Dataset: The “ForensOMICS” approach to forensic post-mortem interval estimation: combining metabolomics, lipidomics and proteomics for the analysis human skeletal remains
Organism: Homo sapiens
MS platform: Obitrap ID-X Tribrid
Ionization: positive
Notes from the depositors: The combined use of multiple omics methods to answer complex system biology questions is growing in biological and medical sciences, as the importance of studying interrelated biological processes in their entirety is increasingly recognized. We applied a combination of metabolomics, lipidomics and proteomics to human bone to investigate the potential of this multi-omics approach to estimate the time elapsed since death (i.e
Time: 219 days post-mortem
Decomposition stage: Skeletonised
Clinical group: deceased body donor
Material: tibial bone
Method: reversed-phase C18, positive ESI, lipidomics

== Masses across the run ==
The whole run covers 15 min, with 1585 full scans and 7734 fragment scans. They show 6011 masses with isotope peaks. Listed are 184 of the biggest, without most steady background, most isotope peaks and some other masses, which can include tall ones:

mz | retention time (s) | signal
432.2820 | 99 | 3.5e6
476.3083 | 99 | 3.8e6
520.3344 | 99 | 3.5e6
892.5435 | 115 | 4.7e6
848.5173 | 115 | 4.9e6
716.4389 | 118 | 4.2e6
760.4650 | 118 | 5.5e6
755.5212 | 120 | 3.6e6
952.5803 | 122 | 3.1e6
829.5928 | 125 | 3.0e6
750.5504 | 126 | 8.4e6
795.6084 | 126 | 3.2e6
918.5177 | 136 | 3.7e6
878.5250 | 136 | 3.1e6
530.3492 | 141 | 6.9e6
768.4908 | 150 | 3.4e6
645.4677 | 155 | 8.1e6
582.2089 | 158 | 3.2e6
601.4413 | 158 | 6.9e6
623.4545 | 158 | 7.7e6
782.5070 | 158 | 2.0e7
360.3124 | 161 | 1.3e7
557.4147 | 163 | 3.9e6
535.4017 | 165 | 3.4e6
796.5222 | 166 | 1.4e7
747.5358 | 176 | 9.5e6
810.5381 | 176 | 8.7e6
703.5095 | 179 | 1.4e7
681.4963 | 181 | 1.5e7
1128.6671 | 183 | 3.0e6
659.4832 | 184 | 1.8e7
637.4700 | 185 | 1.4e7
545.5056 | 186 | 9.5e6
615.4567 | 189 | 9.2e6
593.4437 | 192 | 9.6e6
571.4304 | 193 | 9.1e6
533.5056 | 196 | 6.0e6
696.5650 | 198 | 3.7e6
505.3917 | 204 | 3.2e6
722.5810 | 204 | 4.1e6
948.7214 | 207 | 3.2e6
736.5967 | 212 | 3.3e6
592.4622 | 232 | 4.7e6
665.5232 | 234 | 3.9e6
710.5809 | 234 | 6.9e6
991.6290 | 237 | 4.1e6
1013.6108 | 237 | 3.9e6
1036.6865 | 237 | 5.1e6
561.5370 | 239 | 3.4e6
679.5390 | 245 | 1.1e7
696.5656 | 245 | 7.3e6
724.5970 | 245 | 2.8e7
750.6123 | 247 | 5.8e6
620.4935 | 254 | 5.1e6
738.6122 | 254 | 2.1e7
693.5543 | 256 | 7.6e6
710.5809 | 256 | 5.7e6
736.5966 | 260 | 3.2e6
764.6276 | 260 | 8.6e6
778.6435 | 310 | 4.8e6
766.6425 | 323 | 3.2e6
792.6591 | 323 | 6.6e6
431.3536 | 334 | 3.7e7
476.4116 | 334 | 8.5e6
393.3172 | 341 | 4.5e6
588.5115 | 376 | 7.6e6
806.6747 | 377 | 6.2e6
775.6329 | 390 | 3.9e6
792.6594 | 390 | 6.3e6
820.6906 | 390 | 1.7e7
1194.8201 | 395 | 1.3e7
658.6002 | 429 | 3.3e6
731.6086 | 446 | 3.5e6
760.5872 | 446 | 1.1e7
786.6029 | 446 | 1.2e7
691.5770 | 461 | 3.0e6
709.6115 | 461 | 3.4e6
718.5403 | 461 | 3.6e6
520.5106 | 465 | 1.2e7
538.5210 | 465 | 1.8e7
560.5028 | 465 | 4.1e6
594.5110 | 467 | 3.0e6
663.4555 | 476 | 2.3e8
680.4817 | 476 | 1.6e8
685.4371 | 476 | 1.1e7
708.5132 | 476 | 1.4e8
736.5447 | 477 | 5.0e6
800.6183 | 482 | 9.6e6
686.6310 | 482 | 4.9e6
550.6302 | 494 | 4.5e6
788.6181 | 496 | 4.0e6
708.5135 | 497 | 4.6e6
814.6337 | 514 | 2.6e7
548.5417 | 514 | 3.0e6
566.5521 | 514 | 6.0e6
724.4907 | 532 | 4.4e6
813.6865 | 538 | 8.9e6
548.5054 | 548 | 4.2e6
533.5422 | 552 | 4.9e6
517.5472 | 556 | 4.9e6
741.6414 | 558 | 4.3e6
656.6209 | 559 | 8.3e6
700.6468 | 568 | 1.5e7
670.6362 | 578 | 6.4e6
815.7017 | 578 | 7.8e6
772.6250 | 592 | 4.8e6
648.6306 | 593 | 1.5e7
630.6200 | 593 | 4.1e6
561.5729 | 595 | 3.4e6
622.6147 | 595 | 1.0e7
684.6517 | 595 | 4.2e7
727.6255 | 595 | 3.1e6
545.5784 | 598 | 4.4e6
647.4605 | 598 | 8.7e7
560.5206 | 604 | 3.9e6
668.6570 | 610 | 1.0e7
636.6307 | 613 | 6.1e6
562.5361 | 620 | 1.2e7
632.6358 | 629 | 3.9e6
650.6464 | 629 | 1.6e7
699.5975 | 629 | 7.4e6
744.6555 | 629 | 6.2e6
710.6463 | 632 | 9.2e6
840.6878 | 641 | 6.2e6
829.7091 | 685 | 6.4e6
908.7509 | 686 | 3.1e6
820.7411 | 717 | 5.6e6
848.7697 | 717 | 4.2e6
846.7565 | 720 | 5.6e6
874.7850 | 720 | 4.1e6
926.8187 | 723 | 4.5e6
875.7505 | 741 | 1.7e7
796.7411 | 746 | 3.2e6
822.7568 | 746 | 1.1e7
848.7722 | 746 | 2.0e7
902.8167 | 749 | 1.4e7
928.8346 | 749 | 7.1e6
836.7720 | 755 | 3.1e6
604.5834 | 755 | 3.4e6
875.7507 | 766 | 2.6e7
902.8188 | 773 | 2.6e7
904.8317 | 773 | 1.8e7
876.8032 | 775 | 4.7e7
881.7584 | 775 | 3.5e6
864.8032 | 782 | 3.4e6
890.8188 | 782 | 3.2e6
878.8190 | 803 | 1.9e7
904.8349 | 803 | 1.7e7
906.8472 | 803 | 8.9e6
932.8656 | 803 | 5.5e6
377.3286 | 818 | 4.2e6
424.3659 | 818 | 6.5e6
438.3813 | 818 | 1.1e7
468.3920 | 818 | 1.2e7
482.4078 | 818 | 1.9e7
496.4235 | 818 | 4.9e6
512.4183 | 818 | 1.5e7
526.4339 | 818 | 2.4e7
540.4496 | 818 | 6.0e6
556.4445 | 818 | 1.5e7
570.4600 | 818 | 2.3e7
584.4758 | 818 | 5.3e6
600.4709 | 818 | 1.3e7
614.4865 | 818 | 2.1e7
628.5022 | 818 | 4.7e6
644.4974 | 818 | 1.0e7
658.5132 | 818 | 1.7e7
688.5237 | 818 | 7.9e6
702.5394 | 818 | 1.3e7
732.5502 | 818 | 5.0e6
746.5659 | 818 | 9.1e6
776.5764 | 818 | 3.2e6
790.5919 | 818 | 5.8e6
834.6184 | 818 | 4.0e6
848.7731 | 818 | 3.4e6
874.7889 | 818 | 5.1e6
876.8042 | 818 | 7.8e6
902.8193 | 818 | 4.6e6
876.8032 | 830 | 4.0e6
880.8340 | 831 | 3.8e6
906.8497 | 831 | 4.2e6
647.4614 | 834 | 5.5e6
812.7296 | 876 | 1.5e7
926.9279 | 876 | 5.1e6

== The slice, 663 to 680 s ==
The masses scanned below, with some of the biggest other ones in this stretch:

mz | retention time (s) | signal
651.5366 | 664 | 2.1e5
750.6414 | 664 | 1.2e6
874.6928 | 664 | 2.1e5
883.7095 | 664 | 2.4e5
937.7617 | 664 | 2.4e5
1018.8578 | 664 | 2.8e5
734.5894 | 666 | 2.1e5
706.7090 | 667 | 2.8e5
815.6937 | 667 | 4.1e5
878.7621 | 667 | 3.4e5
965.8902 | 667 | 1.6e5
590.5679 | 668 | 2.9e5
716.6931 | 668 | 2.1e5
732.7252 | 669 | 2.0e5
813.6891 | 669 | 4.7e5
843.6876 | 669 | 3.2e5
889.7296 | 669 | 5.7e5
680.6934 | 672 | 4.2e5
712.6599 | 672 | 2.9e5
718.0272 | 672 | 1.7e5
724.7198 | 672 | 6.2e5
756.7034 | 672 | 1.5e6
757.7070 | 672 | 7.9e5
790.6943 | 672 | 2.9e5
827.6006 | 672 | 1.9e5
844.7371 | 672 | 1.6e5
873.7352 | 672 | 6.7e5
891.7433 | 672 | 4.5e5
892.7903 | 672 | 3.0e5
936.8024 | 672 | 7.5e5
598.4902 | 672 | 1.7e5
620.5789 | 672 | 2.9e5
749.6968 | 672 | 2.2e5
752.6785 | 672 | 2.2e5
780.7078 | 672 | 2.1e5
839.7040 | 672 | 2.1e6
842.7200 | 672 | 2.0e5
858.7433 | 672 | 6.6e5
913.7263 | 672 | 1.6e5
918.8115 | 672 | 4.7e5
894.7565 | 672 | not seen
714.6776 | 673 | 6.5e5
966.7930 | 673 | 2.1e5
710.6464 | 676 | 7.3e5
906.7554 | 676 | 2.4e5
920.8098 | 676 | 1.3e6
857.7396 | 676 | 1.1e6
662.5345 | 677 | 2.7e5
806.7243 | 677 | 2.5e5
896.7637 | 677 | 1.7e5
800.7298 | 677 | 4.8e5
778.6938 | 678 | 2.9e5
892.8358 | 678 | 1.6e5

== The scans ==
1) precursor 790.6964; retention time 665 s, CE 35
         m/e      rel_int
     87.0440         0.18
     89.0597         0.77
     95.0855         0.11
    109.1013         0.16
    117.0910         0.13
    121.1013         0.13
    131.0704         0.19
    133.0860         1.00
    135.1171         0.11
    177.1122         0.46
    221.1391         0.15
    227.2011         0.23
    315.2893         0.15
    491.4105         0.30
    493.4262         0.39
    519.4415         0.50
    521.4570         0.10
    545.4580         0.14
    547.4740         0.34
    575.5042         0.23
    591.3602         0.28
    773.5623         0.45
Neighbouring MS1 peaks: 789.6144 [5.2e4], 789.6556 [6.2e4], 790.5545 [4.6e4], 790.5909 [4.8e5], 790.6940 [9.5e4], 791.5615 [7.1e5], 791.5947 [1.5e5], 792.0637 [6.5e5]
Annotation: Best ion formula, uncertain: C49H92NO6+.
Peak assignments:
  87.0440 = C4H7O2+
  95.0855 = C7H11+
  109.1013 = C8H13+
  117.0910 = C6H13O2+
  121.1013 = C9H13+
  131.0704 = C6H11O3+
  135.1171 = C10H15+
  227.2011 = C14H27O2+
  315.2893 = C19H39O3+
  491.4105 = C31H55O4+
  493.4262 = C31H57O4+
  519.4415 = C33H59O4+
  521.4570 = C33H61O4+
  545.4580 = C35H61O4+
  547.4740 = C35H63O4+
  575.5042 = C37H67O4+

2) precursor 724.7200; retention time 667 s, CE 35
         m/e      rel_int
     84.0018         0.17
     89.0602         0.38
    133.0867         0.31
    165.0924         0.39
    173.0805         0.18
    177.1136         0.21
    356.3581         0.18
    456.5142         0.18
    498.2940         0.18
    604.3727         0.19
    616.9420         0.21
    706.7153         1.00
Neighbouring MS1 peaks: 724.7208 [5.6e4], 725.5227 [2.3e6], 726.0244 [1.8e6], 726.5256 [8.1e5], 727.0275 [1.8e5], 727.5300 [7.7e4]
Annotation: Best ion formula, uncertain: C46H94NO4+. This scan alone may not settle the call.

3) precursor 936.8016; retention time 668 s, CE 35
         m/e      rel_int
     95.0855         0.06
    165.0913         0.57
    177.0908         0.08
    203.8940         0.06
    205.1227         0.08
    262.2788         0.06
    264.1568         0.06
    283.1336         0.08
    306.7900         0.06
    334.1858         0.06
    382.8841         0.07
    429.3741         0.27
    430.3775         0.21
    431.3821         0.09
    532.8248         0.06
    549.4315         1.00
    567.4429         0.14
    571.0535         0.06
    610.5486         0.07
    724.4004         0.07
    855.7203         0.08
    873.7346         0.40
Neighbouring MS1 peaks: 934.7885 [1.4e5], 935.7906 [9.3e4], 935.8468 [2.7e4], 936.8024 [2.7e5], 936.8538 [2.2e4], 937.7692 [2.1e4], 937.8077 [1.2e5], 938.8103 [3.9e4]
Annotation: Best ion formula, uncertain: C60H106NO6+. Estimated probability 0.69.
Peak assignments:
  95.0855 = C7H11+
  165.0913 = C10H13O2+
  177.0908 = C11H13O2+
  205.1227 = C13H17O2+
  283.1336 = C18H19O3+
  429.3741 = C29H49O2+
  549.4315 = C37H57O3+
  567.4429 = C37H59O4+
  855.7203 = C58H95O4+
  873.7346 = C58H97O5+

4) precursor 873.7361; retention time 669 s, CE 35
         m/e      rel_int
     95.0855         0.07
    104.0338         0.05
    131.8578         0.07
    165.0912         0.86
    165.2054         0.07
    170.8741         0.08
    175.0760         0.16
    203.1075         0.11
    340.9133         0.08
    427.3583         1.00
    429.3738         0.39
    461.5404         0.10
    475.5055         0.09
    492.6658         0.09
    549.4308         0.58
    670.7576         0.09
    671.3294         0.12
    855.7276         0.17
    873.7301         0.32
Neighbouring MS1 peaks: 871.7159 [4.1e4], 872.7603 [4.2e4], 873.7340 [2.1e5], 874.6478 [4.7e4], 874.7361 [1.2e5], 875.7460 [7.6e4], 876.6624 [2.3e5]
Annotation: Best ion formula, uncertain: C58H97O5+. Estimated probability 0.57.
Peak assignments:
  95.0855 = C7H11+
  165.0912 = C10H13O2+
  175.0760 = C11H11O2+
  203.1075 = C13H15O2+
  427.3583 = C29H47O2+
  429.3738 = C29H49O2+
  549.4308 = C37H57O3+
  873.7301 = precursor

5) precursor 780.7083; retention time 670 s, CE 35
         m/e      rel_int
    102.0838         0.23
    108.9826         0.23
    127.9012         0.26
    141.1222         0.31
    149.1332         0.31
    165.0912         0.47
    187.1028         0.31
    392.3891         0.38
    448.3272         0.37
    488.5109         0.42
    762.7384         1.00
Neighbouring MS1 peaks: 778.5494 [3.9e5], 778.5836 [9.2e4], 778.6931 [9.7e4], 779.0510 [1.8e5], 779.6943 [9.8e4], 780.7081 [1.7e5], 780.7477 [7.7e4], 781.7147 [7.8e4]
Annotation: Best ion formula, uncertain: C48H94NO6+. Much of the strong signal is not assigned to this ion.

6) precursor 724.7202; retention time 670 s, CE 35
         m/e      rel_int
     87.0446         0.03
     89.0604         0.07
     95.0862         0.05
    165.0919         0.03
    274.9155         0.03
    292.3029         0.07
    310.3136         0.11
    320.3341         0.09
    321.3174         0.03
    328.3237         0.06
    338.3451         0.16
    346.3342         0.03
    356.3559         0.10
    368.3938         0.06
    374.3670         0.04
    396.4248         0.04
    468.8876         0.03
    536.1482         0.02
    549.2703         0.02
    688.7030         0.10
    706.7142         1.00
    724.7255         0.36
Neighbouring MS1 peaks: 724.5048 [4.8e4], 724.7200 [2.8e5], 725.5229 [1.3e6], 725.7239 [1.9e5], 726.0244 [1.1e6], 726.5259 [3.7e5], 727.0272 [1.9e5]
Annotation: Best ion formula, uncertain: C46H94NO4+. This scan alone may not settle the call.

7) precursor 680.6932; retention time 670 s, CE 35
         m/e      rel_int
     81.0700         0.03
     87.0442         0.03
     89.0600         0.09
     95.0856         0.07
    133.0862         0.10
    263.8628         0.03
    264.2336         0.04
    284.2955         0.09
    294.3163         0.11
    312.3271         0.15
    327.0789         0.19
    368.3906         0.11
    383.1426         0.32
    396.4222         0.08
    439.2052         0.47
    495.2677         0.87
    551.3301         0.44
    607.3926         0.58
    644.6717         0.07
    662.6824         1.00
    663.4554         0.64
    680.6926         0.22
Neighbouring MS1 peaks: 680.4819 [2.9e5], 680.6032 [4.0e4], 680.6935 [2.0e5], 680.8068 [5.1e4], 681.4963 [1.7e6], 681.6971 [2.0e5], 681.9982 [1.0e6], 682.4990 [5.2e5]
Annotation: Mass differences fit H2O to 662.6824. Small ions: 95.0856 C7H11+, 89.0600 C4H9O2+. The spectrum may be mixed.

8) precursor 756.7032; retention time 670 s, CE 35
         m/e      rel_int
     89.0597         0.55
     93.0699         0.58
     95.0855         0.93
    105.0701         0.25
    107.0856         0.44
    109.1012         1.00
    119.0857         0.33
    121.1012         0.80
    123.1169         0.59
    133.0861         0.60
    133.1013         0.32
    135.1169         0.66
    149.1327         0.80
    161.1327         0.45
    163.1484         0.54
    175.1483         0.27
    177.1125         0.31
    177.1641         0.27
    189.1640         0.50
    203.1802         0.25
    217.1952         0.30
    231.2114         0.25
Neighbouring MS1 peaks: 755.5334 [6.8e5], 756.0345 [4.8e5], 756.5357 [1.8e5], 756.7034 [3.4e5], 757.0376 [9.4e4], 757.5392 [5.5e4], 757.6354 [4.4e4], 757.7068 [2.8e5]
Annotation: Small ions: 163.1484 C12H19+, 161.1327 C12H17+, 149.1327 C11H17+, 135.1169 C10H15+, 123.1169 C9H15+, 121.1012 C9H13+, 119.0857 C9H11+, 109.1012 C8H13+, 107.0856 C8H11+, 105.0701 C8H9+, 95.0855 C7H11+, 93.0699 C7H9+, 89.0597 C4H9O2+. Commonly read as 89.0597 (polyethylene glycol unit), though other structures fit.

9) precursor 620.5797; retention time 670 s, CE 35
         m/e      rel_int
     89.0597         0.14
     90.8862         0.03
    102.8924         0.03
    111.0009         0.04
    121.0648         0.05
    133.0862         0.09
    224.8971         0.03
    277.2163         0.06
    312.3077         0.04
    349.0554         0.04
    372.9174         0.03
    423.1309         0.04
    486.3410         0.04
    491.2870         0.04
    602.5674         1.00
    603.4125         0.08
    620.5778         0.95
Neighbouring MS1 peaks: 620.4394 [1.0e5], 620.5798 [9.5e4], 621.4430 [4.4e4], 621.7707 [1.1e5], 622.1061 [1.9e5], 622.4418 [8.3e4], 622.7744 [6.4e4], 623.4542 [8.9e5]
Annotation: Tentative formulas, best first: C43H74NO+ 0.58. If right, neutral C43H73NO, [M+H]+. Assuming C43H74NO+: fragments: 602.5674 C43H72N+, 121.0648 C8H9O+. Mass differences fit H2O to 602.5674. The spectrum may be mixed.

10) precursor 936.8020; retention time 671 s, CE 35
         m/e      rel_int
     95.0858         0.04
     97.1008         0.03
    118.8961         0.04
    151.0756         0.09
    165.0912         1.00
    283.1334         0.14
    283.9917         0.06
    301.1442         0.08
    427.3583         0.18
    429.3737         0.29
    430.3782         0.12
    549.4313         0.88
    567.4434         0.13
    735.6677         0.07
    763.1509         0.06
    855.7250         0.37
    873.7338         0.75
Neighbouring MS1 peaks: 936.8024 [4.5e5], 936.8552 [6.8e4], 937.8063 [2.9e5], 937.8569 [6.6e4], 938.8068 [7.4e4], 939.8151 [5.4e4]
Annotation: Best ion formula, uncertain: C60H106NO6+. Estimated probability 0.69.
Peak assignments:
  95.0858 = C7H11+
  151.0756 = C9H11O2+
  165.0912 = C10H13O2+
  283.1334 = C18H19O3+
  301.1442 = C18H21O4+
  427.3583 = C29H47O2+
  429.3737 = C29H49O2+
  549.4313 = C37H57O3+
  567.4434 = C37H59O4+
  735.6677 = C50H87O3+
  855.7250 = C58H95O4+
  873.7338 = C58H97O5+

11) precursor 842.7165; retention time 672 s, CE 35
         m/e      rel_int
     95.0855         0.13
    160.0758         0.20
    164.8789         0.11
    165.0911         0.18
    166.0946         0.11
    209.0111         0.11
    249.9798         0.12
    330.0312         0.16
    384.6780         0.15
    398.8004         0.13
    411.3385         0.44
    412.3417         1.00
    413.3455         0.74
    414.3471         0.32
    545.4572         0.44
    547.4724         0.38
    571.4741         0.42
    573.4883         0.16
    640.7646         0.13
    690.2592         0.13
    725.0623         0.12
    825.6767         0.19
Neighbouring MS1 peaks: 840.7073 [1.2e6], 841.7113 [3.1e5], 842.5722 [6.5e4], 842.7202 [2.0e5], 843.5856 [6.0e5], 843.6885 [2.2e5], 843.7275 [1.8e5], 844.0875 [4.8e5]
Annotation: Small ions: 95.0855 C7H11+.

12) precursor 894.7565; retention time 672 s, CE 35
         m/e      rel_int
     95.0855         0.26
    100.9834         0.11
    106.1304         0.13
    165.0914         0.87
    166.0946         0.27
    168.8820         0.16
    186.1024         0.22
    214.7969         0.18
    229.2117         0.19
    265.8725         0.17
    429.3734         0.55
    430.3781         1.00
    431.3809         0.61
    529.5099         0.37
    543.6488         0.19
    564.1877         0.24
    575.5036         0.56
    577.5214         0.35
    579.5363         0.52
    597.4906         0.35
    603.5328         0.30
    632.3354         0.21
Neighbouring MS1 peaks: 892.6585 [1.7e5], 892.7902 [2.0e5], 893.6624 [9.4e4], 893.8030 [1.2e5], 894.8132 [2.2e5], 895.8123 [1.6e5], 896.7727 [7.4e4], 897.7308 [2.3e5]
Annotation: Best ion formula, uncertain: C57H100NO6+.

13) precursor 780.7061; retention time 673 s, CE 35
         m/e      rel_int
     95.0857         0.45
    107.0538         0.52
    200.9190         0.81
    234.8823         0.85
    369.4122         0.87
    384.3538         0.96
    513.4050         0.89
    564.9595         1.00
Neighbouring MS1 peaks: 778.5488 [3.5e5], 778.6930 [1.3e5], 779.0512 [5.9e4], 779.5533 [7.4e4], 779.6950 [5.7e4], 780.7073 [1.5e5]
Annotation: Ion formula C48H94NO6+; adduct and structure open. This scan alone may not settle the call.

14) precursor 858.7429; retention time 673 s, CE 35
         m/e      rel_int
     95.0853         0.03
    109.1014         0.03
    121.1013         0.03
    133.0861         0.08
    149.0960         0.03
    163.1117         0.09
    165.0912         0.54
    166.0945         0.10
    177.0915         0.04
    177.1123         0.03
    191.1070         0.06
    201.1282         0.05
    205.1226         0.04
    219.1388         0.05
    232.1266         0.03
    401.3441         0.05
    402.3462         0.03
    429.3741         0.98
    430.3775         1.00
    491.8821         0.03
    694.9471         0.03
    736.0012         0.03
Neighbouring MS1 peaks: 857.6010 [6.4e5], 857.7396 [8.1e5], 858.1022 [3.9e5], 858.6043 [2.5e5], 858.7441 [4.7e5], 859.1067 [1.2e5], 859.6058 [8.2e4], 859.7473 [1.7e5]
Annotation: Small ions: 163.1117 C11H15O+. The spectrum may be mixed.

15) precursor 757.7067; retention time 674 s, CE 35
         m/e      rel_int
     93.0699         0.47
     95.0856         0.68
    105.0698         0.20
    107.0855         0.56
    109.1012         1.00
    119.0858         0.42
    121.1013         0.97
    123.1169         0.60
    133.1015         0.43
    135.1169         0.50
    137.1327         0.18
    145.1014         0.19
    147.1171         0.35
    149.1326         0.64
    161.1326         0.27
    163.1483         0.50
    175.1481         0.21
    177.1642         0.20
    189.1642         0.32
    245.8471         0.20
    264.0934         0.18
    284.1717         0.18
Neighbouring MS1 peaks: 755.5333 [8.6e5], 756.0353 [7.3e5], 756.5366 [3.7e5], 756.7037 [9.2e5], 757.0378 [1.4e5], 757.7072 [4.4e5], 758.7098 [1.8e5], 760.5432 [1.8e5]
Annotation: Tentative formulas, best first: C50H93O4+ 0.52. If right, neutral C50H92O4, [M+H]+. Assuming C50H93O4+: fragment formulas: 189.1642 C14H21+, 177.1642 C13H21+, 175.1481 C13H19+, 163.1483 C12H19+, 161.1326 C12H17+, 149.1326 C11H17+, 147.1171 C11H15+, 145.1014 C11H13+, 137.1327 C10H17+, 135.1169 C10H15+, 123.1169 C9H15+, 121.1013 C9H13+, 119.0858 C9H11+, 109.1012 C8H13+, 107.0855 C8H11+, 105.0698 C8H9+, 95.0856 C7H11+, 93.0699 C7H9+.

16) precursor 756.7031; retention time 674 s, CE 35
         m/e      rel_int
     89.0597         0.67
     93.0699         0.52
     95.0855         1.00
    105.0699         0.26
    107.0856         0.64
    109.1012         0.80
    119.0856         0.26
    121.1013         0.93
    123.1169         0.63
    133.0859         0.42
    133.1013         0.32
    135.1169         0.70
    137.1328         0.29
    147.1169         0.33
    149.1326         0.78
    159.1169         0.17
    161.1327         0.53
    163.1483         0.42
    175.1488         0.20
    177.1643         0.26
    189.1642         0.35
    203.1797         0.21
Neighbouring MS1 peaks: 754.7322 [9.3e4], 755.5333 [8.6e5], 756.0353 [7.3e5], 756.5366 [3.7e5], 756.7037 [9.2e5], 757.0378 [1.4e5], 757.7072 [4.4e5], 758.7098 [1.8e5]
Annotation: Small ions: 163.1483 C12H19+, 161.1327 C12H17+, 159.1169 C12H15+, 149.1326 C11H17+, 147.1169 C11H15+, 137.1328 C10H17+, 135.1169 C10H15+, 123.1169 C9H15+, 121.1013 C9H13+, 119.0856 C9H11+, 109.1012 C8H13+, 107.0856 C8H11+, 105.0699 C8H9+, 95.0855 C7H11+, 93.0699 C7H9+, 89.0597 C4H9O2+. Commonly read as 89.0597 (polyethylene glycol unit), though other structures fit.

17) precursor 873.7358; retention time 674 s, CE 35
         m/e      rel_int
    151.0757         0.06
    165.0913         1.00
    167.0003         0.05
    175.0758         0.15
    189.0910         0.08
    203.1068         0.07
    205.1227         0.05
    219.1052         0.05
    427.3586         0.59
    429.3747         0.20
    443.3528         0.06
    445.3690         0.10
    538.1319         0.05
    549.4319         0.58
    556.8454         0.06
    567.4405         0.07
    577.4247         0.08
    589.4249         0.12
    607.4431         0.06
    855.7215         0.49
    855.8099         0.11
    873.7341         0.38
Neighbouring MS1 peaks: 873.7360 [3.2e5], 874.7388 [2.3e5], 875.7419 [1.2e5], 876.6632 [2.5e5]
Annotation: Best ion formula, uncertain: C58H97O5+. Estimated probability 0.57.
Peak assignments:
  151.0757 = C9H11O2+
  165.0913 = C10H13O2+
  175.0758 = C11H11O2+
  189.0910 = C12H13O2+
  203.1068 = C13H15O2+
  205.1227 = C13H17O2+
  427.3586 = C29H47O2+
  429.3747 = C29H49O2+
  443.3528 = C29H47O3+
  445.3690 = C29H49O3+
  549.4319 = C37H57O3+
  567.4405 = C37H59O4+
  577.4247 = C38H57O4+
  589.4249 = C39H57O4+
  855.7215 = C58H95O4+ (loss of H2O)
  873.7341 = precursor

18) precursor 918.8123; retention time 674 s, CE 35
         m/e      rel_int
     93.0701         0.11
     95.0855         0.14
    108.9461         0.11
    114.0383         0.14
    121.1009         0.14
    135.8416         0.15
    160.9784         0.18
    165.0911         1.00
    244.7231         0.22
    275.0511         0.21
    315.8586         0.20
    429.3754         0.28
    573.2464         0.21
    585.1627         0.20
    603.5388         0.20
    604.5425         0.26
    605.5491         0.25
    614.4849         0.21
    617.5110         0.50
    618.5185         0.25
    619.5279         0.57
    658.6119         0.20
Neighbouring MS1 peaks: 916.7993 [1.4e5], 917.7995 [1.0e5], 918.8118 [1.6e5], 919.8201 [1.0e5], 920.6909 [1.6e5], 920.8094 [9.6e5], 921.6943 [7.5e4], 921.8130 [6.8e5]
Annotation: Best ion formula, uncertain: C57H108NO7+. This scan alone may not settle the call.

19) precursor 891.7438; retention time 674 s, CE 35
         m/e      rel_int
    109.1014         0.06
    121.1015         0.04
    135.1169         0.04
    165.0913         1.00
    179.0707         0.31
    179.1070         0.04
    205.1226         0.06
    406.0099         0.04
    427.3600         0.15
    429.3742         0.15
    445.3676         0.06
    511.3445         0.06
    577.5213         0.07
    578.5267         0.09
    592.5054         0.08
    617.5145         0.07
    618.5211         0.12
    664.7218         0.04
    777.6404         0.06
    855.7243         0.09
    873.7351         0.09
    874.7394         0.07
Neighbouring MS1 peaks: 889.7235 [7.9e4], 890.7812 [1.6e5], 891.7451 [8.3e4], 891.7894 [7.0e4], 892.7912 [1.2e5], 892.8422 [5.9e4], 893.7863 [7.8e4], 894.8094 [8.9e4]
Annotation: Best ion formula, uncertain: C58H99O6+. Another ion of the same compound would help confirm this. Estimated probability 0.58.
Peak assignments:
  109.1014 = C8H13+
  121.1015 = C9H13+
  135.1169 = C10H15+
  165.0913 = C10H13O2+
  179.0707 = C10H11O3+
  205.1226 = C13H17O2+
  429.3742 = C29H49O2+
  445.3676 = C29H49O3+
  577.5213 = C37H69O4+
  617.5145 = C39H69O5+
  618.5211 = C39H70O5+•
  777.6404 = C51H85O5+
  855.7243 = C58H95O4+ (loss of 2 H2O)
  873.7351 = C58H97O5+ (loss of H2O)

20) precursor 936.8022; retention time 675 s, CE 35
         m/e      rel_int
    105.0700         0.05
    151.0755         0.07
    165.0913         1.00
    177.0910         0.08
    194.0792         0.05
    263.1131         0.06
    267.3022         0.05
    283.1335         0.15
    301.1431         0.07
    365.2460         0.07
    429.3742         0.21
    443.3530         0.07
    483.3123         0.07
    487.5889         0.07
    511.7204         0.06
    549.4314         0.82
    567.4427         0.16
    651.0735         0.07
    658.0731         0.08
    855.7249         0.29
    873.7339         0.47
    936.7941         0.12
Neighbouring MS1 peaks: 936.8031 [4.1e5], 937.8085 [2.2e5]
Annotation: Best ion formula, uncertain: C60H106NO6+. Estimated probability 0.69.
Peak assignments:
  105.0700 = C8H9+
  151.0755 = C9H11O2+
  165.0913 = C10H13O2+
  177.0910 = C11H13O2+
  283.1335 = C18H19O3+
  301.1431 = C18H21O4+
  429.3742 = C29H49O2+
  443.3530 = C29H47O3+
  483.3123 = C30H43O5+
  549.4314 = C37H57O3+
  567.4427 = C37H59O4+
  855.7249 = C58H95O4+
  873.7339 = C58H97O5+
  936.7941 = precursor

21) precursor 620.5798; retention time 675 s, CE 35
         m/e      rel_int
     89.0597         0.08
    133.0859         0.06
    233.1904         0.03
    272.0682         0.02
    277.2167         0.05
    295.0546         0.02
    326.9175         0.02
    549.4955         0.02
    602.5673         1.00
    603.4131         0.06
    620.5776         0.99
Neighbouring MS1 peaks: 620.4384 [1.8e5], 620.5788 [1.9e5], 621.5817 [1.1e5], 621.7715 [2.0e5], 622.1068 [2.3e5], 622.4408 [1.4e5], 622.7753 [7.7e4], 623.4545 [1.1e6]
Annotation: Tentative formulas, best first: C43H74NO+ 0.45. Mass differences fit H2O to 602.5673. Small ions: 89.0597 C4H9O2+.

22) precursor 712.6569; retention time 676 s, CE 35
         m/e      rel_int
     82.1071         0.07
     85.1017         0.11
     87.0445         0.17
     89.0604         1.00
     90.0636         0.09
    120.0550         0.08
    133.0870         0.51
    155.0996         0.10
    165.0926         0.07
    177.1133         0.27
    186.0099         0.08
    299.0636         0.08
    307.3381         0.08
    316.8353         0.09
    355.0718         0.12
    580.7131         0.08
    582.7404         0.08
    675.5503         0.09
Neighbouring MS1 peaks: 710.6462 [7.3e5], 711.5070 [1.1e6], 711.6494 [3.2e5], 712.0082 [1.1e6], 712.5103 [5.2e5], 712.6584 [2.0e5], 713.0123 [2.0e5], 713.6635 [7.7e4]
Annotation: Small ions: 87.0445 C4H7O2+, 85.1017 C6H13+. The spectrum may be mixed.

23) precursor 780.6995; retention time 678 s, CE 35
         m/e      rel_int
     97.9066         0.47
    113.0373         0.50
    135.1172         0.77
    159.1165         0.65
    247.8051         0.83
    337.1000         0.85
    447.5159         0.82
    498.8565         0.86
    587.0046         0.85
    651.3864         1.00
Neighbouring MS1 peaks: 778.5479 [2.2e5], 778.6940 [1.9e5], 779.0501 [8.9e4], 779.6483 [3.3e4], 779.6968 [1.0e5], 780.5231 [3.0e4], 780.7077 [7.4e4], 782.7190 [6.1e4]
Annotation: Best ion formula, uncertain: C48H92NO6+. The selected precursor is its M+2 isotope peak.

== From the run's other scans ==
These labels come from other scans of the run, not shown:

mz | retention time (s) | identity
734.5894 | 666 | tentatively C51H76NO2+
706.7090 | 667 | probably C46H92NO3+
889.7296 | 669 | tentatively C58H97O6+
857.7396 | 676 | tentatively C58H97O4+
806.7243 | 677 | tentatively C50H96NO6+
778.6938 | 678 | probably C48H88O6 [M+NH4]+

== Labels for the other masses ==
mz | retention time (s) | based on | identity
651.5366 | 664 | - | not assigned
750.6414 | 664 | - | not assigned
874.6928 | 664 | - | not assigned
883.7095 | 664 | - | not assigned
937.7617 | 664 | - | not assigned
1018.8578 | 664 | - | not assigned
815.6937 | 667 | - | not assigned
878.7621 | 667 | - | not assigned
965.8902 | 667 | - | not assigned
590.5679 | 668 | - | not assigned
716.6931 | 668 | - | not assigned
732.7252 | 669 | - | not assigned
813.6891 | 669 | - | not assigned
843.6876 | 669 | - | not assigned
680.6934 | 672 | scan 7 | not assigned
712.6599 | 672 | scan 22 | not assigned
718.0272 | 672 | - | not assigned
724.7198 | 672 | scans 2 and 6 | tentatively C46H94NO4+
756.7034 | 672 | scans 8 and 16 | not assigned
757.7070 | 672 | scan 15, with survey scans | probably an isotope peak of 756.7034
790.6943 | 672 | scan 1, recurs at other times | tentatively C49H92NO6+ (perhaps background, or a peak's tail)
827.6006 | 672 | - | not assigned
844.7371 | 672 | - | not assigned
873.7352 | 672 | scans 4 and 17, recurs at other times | tentatively C58H97O5+ (perhaps background, or a peak's tail)
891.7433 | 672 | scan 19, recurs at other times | tentatively C58H99O6+ (perhaps background, or a peak's tail)
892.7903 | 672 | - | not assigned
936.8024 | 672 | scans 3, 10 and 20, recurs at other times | tentatively C60H106NO6+ (perhaps background, or a peak's tail)
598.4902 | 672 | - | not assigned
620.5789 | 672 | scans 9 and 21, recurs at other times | not assigned (perhaps background, or a peak's tail)
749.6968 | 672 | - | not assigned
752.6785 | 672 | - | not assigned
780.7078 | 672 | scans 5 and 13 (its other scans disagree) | tentatively C48H94NO6+ (the spectrum may be mixed)
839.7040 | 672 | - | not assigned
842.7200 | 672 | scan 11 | not assigned
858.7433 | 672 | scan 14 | not assigned
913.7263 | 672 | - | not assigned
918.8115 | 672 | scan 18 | tentatively C57H108NO7+
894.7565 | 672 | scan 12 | tentatively C57H100NO6+ (not in the survey scan, so doubtful)
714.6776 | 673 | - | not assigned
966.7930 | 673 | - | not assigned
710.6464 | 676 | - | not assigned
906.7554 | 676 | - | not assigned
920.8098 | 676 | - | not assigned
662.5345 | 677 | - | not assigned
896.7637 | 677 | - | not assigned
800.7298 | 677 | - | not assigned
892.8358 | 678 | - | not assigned